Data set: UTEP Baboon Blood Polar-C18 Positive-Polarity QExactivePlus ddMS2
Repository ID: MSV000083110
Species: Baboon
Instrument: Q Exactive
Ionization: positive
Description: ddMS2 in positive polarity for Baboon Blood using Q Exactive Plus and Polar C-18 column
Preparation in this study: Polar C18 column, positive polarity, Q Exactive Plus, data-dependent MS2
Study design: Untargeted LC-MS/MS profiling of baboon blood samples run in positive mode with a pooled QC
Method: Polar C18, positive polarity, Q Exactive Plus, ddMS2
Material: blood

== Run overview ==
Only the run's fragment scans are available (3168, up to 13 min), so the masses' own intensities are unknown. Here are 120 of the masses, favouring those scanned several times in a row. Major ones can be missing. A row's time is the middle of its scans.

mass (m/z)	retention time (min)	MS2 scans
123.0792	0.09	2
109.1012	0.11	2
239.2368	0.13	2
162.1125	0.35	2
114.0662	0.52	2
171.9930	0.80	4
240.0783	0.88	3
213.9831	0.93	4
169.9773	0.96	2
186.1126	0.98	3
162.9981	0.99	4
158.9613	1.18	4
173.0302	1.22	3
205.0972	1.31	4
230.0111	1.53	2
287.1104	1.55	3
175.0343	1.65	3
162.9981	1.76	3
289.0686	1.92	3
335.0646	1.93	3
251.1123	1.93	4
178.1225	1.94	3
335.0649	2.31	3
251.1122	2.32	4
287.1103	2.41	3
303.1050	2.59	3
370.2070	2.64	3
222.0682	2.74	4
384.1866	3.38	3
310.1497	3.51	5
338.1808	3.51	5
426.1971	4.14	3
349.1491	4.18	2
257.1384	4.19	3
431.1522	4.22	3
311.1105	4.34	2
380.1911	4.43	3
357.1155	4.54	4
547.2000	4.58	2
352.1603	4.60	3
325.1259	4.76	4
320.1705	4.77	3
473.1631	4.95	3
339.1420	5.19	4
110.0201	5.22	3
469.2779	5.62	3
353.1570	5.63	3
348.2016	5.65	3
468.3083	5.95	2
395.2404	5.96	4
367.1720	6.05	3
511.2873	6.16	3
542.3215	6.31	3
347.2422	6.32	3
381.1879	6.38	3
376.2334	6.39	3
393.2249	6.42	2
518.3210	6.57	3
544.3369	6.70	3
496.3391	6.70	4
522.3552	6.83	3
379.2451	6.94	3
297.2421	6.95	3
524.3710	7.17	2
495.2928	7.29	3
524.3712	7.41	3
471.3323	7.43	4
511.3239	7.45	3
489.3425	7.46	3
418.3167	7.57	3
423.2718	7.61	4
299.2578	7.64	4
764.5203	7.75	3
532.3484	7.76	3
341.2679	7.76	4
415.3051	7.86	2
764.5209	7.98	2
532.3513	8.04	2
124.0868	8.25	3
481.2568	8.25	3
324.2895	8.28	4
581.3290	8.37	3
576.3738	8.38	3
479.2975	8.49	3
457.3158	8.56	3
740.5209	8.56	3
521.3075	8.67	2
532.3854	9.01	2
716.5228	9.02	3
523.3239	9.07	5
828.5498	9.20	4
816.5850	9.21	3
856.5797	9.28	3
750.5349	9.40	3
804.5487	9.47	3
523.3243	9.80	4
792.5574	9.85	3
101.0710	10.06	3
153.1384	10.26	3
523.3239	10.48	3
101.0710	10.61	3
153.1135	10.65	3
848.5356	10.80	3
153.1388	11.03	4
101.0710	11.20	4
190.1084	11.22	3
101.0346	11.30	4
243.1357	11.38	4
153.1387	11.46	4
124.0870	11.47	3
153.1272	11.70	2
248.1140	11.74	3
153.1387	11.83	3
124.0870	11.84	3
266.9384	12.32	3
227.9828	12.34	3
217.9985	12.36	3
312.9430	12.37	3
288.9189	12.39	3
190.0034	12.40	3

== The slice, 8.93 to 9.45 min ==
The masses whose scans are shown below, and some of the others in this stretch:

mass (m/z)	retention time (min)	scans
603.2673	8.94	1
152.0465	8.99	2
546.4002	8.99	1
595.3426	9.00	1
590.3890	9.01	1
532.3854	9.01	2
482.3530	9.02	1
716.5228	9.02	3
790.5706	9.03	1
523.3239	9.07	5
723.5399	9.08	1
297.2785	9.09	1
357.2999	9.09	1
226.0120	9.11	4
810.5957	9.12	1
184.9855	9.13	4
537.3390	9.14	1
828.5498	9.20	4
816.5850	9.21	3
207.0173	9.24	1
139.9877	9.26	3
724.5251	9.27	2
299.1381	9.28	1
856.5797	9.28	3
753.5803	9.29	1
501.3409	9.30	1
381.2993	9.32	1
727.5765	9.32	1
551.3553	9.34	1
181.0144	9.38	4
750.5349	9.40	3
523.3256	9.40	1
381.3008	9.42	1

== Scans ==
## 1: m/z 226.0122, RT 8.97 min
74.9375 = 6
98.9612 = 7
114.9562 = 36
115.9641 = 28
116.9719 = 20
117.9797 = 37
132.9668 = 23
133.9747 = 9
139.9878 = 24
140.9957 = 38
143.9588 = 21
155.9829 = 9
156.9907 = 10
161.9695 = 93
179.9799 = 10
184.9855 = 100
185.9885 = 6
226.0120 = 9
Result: Likely inorganic or metal-containing ion. (p = 0.80)

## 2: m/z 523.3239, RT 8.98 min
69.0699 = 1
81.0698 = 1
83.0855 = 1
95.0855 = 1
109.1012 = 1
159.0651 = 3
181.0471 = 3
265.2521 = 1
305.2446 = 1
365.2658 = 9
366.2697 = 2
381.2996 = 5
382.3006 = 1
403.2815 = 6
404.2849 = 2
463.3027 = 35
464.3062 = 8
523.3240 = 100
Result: Likely formula C27H48O8 ([M+Na]+, ion C27H48NaO8+). (p = 0.98).
Peaks:
159.0651: C7H11O4+
181.0471: C7H10NaO4+
365.2658: C20H38NaO4+
381.2996: C23H41O4+
403.2815: C23H40NaO4+
463.3027: C25H44NaO6+ (C2H4O2 lost)
523.3240: precursor

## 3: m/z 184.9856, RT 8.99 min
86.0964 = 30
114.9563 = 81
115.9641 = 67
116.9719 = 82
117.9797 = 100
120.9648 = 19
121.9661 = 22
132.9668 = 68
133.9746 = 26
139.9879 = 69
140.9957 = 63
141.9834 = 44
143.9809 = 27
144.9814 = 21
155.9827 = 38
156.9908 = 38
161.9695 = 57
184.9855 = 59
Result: Likely inorganic or metal-containing ion. (p = 0.65)

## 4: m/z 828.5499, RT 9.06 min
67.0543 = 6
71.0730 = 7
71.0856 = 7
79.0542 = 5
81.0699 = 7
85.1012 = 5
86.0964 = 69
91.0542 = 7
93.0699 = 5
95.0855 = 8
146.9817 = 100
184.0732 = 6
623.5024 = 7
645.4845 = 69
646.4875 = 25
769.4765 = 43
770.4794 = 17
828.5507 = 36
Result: Likely formula C46H80NO8P ([M+Na]+, ion C46H80NNaO8P+). (p = 0.83). Likely class: Glycerophospholipids.
Peaks:
67.0543: C5H7+
71.0856: C5H11+
79.0542: C6H7+
81.0699: C6H9+
85.1012: C6H13+
86.0964: C5H12N+
91.0542: C7H7+
93.0699: C7H9+
95.0855: C7H11+
146.9817: C2H5NaO4P+
769.4765: C43H71NaO8P+ (C3H9N lost)
828.5507: precursor

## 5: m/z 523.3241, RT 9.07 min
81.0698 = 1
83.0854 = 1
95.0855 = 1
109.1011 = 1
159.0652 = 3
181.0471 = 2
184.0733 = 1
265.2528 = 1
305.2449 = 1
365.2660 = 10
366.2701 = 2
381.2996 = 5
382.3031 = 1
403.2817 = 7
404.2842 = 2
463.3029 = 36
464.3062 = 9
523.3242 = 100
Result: Likely formula C27H48O8 ([M+Na]+, ion C27H48NaO8+). (p = 0.98).
Ranked candidates for C27H48O8 [M+Na]+:
2,3-diacetyloxypropyl 12-acetyloxyoctadecanoate, CCCCCCC(CCCCCCCCCCC(=O)OCC(COC(C)=O)OC(C)=O)OC(C)=O (0.18)
CCCCCCCC(CCCCCCCCCC(=O)OCC(COC(C)=O)OC(C)=O)OC(C)=O (0.09)
2,3-diacetyloxypropyl 3-acetyloxyoctadecanoate, CCCCCCCCCCCCCCCC(CC(=O)OCC(COC(C)=O)OC(C)=O)OC(C)=O (0.05)
1,3-diacetyloxypropan-2-yl 12-acetyloxyoctadecanoate, CCCCCCC(CCCCCCCCCCC(=O)OC(COC(C)=O)COC(C)=O)OC(C)=O (0.05)
1,3-diacetyloxypropan-2-yl 9-acetyloxyoctadecanoate, CCCCCCCCCC(CCCCCCCC(=O)OC(COC(C)=O)COC(C)=O)OC(C)=O (0.04)
other (0.59)
Peaks:
159.0652: C7H11O4+
181.0471: C7H10NaO4+
365.2660: C20H38NaO4+
381.2996: C23H41O4+
403.2817: C23H40NaO4+
463.3029: C25H44NaO6+ (C2H4O2 lost)
523.3242: precursor

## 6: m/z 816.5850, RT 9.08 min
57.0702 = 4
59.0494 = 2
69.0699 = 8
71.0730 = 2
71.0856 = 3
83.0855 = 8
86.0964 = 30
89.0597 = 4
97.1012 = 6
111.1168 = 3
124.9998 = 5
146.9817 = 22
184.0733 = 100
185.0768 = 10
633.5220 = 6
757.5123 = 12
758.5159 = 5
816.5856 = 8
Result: Ion formula probably C46H84NNaO7P+. (p = 0.57). Likely class: Glycerophospholipids.
Peaks:
57.0702: C4H9+
69.0699: C5H9+
83.0855: C6H11+
86.0964: C5H12N+
97.1012: C7H13+
146.9817: C2H5NaO4P+
757.5123: C43H75NaO7P+ (C3H9N lost)
816.5856: precursor

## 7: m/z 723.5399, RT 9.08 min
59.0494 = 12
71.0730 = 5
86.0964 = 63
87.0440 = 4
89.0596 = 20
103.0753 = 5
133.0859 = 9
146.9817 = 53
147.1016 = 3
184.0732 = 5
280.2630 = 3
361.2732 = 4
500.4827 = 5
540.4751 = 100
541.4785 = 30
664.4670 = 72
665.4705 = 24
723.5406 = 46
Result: Likely formula C39H77N2O6P ([M+Na]+, ion C39H77N2NaO6P+). (p = 0.96). Likely class: Sphingolipids.
Peaks:
59.0494: C3H7O+
86.0964: C5H12N+
87.0440: C4H7O2+
103.0753: C5H11O2+
146.9817: C2H5NaO4P+
500.4827: C34H62NO+
540.4751: C34H63NNaO2+
664.4670: C36H68NNaO6P+ (C3H9N lost)
723.5406: precursor

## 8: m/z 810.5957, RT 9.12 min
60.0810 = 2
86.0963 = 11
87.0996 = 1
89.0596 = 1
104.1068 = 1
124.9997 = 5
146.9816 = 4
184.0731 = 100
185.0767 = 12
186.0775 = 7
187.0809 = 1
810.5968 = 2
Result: Likely formula C46H84NO8P ([M+H]+, ion C46H85NO8P+). (p = 0.93). Likely class: Glycerophospholipids.
Peaks:
86.0963: C5H12N+
124.9997: C2H6O4P+
184.0731: C5H15NO4P+
810.5968: precursor

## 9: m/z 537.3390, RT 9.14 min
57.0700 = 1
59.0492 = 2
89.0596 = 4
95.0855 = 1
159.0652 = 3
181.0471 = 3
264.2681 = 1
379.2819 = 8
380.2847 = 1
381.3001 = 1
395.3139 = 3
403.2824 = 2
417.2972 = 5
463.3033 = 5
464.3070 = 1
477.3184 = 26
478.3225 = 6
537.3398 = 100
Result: Likely formula C28H50O8 ([M+Na]+, ion C28H50NaO8+). (p = 0.99).
Peaks:
57.0700: C4H9+
59.0492: C3H7O+
95.0855: C7H11+
159.0652: C7H11O4+
181.0471: C7H10NaO4+
379.2819: C21H40NaO4+
381.3001: C23H41O4+
403.2824: C23H40NaO4+
417.2972: C24H42NaO4+
463.3033: C25H44NaO6+ (C3H6O2 lost)
477.3184: C26H46NaO6+ (C2H4O2 lost)
537.3398: precursor

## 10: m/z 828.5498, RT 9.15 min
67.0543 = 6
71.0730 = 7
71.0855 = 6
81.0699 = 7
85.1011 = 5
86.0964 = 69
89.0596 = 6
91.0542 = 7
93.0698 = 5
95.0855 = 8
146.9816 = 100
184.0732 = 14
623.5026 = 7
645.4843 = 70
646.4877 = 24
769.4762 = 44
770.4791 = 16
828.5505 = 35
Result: Likely formula C46H80NO8P ([M+Na]+, ion C46H80NNaO8P+). (p = 0.83).
Peaks:
67.0543: C5H7+
71.0855: C5H11+
81.0699: C6H9+
85.1011: C6H13+
86.0964: C5H12N+
91.0542: C7H7+
93.0698: C7H9+
95.0855: C7H11+
146.9816: C2H5NaO4P+
769.4762: C43H71NaO8P+ (C3H9N lost)
828.5505: precursor

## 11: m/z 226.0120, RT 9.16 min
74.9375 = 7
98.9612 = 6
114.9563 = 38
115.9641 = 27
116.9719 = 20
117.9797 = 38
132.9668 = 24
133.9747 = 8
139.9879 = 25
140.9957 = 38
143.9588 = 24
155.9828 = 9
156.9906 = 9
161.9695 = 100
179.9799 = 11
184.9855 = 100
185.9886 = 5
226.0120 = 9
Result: Likely inorganic or metal-containing ion. (p = 0.80)

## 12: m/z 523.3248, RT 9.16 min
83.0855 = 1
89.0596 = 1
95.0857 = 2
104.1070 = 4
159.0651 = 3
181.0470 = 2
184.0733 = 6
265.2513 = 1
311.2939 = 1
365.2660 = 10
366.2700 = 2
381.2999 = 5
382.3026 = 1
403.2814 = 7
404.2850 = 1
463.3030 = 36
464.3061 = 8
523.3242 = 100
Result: Likely formula C27H48O8 ([M+Na]+, ion C27H48NaO8+). (p = 0.96).
Peaks:
95.0857: C7H11+
159.0651: C7H11O4+
181.0470: C7H10NaO4+
365.2660: C20H38NaO4+
381.2999: C23H41O4+
403.2814: C23H40NaO4+
463.3030: C25H44NaO6+ (C2H4O2 lost)
523.3242: precursor

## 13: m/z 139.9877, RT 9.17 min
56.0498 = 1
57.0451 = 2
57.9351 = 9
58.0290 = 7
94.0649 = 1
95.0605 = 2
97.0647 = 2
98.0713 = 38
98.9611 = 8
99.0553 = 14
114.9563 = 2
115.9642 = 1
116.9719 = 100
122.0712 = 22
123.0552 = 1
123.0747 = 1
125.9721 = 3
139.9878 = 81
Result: Likely inorganic or metal-containing ion. A better scan would help confirm this. (p = 0.78)

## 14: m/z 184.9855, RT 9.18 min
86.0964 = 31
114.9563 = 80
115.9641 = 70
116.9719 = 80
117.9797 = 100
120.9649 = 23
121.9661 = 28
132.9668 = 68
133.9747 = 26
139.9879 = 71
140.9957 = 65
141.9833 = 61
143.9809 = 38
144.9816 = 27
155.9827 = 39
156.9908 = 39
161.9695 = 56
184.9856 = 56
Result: Likely inorganic or metal-containing ion. (p = 0.65)

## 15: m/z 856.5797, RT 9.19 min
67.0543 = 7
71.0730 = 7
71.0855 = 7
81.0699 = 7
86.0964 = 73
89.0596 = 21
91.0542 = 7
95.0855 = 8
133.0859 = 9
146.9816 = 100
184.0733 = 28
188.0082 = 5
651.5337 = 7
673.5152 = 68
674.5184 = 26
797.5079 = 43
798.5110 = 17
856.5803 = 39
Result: Likely formula C48H84NO8P ([M+Na]+, ion C48H84NNaO8P+). (p = 0.89). Likely class: Glycerophospholipids.
Peaks:
67.0543: C5H7+
71.0855: C5H11+
81.0699: C6H9+
86.0964: C5H12N+
91.0542: C7H7+
95.0855: C7H11+
146.9816: C2H5NaO4P+
188.0082: C4H8NNaO4P+
797.5079: C45H75NaO8P+ (C3H9N lost)
856.5803: precursor

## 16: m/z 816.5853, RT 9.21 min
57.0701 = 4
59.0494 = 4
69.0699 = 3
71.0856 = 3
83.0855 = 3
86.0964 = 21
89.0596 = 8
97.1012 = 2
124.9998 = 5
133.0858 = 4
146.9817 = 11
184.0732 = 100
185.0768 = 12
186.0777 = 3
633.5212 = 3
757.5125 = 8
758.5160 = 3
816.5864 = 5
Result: Ion formula probably C46H84NNaO7P+. (p = 0.57). Likely class: Glycerophospholipids.
Peaks:
59.0494: C3H7O+
86.0964: C5H12N+
146.9817: C2H5NaO4P+
757.5125: C43H75NaO7P+ (C3H9N lost)
816.5864: precursor

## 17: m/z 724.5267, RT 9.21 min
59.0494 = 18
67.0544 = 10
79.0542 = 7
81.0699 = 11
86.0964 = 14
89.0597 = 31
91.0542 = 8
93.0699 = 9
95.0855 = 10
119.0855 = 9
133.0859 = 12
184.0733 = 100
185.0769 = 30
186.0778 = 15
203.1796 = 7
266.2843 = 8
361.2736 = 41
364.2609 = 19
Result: Ion formula probably C41H75NO7P+.
Peaks:
59.0494: C3H7O+
67.0544: C5H7+
79.0542: C6H7+
81.0699: C6H9+
86.0964: C5H12N+
91.0542: C7H7+
93.0699: C7H9+
95.0855: C7H11+
119.0855: C9H11+
184.0733: C5H15NO4P+
203.1796: C15H23+
266.2843: C18H36N+
361.2736: C23H37O3+
364.2609: C18H39NO4P+

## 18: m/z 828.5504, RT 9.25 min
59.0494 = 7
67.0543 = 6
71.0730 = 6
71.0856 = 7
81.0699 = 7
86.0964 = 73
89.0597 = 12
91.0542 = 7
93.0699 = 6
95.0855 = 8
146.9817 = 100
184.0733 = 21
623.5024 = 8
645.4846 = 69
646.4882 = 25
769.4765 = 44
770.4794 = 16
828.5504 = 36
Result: Likely formula C46H80NO8P ([M+Na]+, ion C46H80NNaO8P+). (p = 0.83). Likely class: Glycerophospholipids.
Peaks:
59.0494: C3H7O+
67.0543: C5H7+
71.0856: C5H11+
81.0699: C6H9+
86.0964: C5H12N+
91.0542: C7H7+
93.0699: C7H9+
95.0855: C7H11+
146.9817: C2H5NaO4P+
769.4765: C43H71NaO8P+ (C3H9N lost)
828.5504: precursor

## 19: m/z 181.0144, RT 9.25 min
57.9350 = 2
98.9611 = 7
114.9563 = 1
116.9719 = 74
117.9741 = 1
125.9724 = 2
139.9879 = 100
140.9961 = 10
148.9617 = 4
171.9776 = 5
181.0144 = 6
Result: Likely inorganic or metal-containing ion. (p = 0.80)

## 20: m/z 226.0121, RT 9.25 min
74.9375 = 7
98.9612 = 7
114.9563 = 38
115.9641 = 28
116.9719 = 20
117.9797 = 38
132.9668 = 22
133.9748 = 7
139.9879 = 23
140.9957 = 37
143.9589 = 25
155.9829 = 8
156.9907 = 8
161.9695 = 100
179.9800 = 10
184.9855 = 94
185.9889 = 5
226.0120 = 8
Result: Likely inorganic or metal-containing ion. (p = 0.80)

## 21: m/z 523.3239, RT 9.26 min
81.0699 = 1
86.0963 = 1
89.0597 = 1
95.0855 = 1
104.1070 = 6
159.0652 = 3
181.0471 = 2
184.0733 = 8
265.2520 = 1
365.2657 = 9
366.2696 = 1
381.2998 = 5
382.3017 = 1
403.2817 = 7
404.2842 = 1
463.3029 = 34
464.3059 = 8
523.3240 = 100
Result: Likely formula C27H48O8 ([M+Na]+, ion C27H48NaO8+). (p = 0.98).
Ranked candidates for C27H48O8 [M+Na]+:
2,3-diacetyloxypropyl 12-acetyloxyoctadecanoate, CCCCCCC(CCCCCCCCCCC(=O)OCC(COC(C)=O)OC(C)=O)OC(C)=O (0.18)
CCCCCCCC(CCCCCCCCCC(=O)OCC(COC(C)=O)OC(C)=O)OC(C)=O (0.09)
2,3-diacetyloxypropyl 3-acetyloxyoctadecanoate, CCCCCCCCCCCCCCCC(CC(=O)OCC(COC(C)=O)OC(C)=O)OC(C)=O (0.05)
1,3-diacetyloxypropan-2-yl 12-acetyloxyoctadecanoate, CCCCCCC(CCCCCCCCCCC(=O)OC(COC(C)=O)COC(C)=O)OC(C)=O (0.05)
1,3-diacetyloxypropan-2-yl 9-acetyloxyoctadecanoate, CCCCCCCCCC(CCCCCCCC(=O)OC(COC(C)=O)COC(C)=O)OC(C)=O (0.04)
other (0.59)
Peaks:
95.0855: C7H11+
159.0652: C7H11O4+
181.0471: C7H10NaO4+
365.2657: C20H38NaO4+
381.2998: C23H41O4+
403.2817: C23H40NaO4+
463.3029: C25H44NaO6+ (C2H4O2 lost)
523.3240: precursor

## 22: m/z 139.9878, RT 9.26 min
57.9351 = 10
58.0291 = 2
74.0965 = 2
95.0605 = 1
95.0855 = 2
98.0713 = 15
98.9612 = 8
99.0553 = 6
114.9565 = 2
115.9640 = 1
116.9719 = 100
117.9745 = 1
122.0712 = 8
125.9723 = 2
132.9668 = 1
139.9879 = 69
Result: Likely inorganic or metal-containing ion. (p = 0.80)

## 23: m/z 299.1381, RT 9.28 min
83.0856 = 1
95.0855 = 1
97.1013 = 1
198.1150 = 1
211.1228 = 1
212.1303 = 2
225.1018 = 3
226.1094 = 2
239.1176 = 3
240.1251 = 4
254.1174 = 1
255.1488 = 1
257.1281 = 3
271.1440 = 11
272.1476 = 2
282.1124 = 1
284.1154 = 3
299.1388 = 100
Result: Ion formula probably C17H19N2O3+. This spectrum alone may not be enough to confirm it. (p = 0.58).
Peaks:
83.0856: C6H11+
95.0855: C7H11+
97.1013: C7H13+
211.1228: C14H15N2+ (C3H4O3 lost)
212.1303: C14H16N2+•
225.1018: C14H13N2O+ (C3H6O2 lost)
226.1094: C14H14N2O+•
239.1176: C15H15N2O+ (C2H4O2 lost)
240.1251: C15H16N2O+•
254.1174: C16H16NO2+ (CH3NO lost)
255.1488: C16H19N2O+ (CO2 lost)
257.1281: C15H17N2O2+ (C2H2O lost)
271.1440: C16H19N2O2+ (CO lost)
282.1124: C17H16NO3+ (NH3 lost)
284.1154: C16H16N2O3+•
299.1388: precursor

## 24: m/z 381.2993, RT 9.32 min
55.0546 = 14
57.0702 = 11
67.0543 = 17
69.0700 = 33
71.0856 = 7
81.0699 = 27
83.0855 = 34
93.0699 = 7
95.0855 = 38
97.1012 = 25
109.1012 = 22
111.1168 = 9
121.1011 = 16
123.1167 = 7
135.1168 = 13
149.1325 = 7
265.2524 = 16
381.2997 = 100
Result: The ion is C23H41O4+. (p = 1.00).
Peaks:
55.0546: C4H7+
57.0702: C4H9+
67.0543: C5H7+
69.0700: C5H9+
71.0856: C5H11+
81.0699: C6H9+
83.0855: C6H11+
93.0699: C7H9+
95.0855: C7H11+
97.1012: C7H13+
109.1012: C8H13+
111.1168: C8H15+
121.1011: C9H13+
123.1167: C9H15+
135.1168: C10H15+
149.1325: C11H17+
265.2524: C18H33O+
381.2997: precursor

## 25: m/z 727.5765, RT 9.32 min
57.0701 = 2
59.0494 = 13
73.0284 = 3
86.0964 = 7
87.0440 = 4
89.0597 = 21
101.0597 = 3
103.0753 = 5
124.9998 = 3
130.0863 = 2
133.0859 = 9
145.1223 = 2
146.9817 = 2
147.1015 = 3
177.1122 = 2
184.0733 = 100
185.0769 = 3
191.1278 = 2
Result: SM 36:3;O2, C41H79N2O6P, [M+H]+; sphingomyelin by its class-specific fragments.
Peaks:
59.0494: C3H7O+
86.0964: C5H12N+
87.0440: C4H7O2+
103.0753: C5H11O2+
184.0733: C5H15NO4P+

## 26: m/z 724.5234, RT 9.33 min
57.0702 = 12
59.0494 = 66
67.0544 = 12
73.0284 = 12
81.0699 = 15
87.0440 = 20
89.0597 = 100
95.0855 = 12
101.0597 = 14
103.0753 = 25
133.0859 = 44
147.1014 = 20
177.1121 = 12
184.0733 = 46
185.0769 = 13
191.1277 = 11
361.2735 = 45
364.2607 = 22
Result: The ion is C41H75NO7P+. (p = 0.97). Likely class: Glycerophospholipids.
Peaks:
57.0702: C4H9+
59.0494: C3H7O+
67.0544: C5H7+
73.0284: C3H5O2+
81.0699: C6H9+
87.0440: C4H7O2+
95.0855: C7H11+
101.0597: C5H9O2+
103.0753: C5H11O2+
147.1014: C7H15O3+
184.0733: C5H15NO4P+
191.1277: C9H19O4+
361.2735: C23H37O3+
364.2607: C18H39NO4P+

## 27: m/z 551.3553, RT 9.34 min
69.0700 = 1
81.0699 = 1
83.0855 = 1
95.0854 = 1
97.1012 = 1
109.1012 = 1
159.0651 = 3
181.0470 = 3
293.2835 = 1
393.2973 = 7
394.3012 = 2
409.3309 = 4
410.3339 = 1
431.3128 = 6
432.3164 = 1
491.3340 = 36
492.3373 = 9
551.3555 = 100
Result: Likely formula C29H52O8 ([M+Na]+, ion C29H52NaO8+). (p = 1.00).
Peaks:
159.0651: C7H11O4+
181.0470: C7H10NaO4+
393.2973: C22H42NaO4+
409.3309: C25H45O4+
431.3128: C25H44NaO4+
491.3340: C27H48NaO6+ (C2H4O2 lost)
551.3555: precursor

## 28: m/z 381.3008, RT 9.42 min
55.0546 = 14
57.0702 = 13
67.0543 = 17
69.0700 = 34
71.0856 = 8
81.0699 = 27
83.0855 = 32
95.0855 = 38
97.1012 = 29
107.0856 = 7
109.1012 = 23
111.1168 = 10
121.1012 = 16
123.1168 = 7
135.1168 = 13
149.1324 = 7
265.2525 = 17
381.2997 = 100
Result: The ion is C23H41O4+. (p = 1.00). Likely class: Glycerolipids.
Peaks:
55.0546: C4H7+
57.0702: C4H9+
67.0543: C5H7+
69.0700: C5H9+
71.0856: C5H11+
81.0699: C6H9+
83.0855: C6H11+
95.0855: C7H11+
97.1012: C7H13+
107.0856: C8H11+
109.1012: C8H13+
111.1168: C8H15+
121.1012: C9H13+
123.1168: C9H15+
135.1168: C10H15+
149.1324: C11H17+
265.2525: C18H33O+
381.2997: precursor

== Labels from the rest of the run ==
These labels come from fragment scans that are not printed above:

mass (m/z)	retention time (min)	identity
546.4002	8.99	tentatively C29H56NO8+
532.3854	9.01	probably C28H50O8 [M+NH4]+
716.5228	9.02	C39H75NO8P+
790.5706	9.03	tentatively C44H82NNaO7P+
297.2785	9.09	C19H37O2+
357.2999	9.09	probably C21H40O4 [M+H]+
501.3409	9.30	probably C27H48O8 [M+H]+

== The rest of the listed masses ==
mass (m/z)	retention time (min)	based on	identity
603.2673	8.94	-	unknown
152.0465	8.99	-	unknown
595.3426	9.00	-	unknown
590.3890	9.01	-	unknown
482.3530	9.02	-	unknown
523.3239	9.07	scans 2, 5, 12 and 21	probably C27H48O8 [M+Na]+
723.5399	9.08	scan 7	probably C39H77N2O6P [M+Na]+
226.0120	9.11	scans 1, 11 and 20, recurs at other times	probably an inorganic or metal-containing ion (perhaps background, or a peak's tail)
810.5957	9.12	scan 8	probably C46H84NO8P [M+H]+
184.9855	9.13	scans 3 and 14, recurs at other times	probably an inorganic or metal-containing ion (perhaps background, or a peak's tail)
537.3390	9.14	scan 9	probably C28H50O8 [M+Na]+
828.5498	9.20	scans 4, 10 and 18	probably C46H80NO8P [M+Na]+
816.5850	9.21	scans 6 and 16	tentatively C46H84NNaO7P+
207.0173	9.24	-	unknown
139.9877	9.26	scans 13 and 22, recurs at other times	probably an inorganic or metal-containing ion (perhaps background, or a peak's tail)
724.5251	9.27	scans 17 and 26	tentatively C41H75NO7P+
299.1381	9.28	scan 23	tentatively C17H19N2O3+
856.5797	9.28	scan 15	probably C48H84NO8P [M+Na]+
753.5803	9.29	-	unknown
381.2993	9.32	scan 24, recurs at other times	C23H41O4+ (perhaps background, or a peak's tail)
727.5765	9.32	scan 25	SM 36:3;O2, C41H79N2O6P [M+H]+
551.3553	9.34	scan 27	probably C29H52O8 [M+Na]+
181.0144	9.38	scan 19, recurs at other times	probably an inorganic or metal-containing ion (perhaps background, or a peak's tail)
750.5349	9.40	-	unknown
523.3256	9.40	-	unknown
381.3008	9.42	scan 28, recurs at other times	C23H41O4+ (perhaps background, or a peak's tail)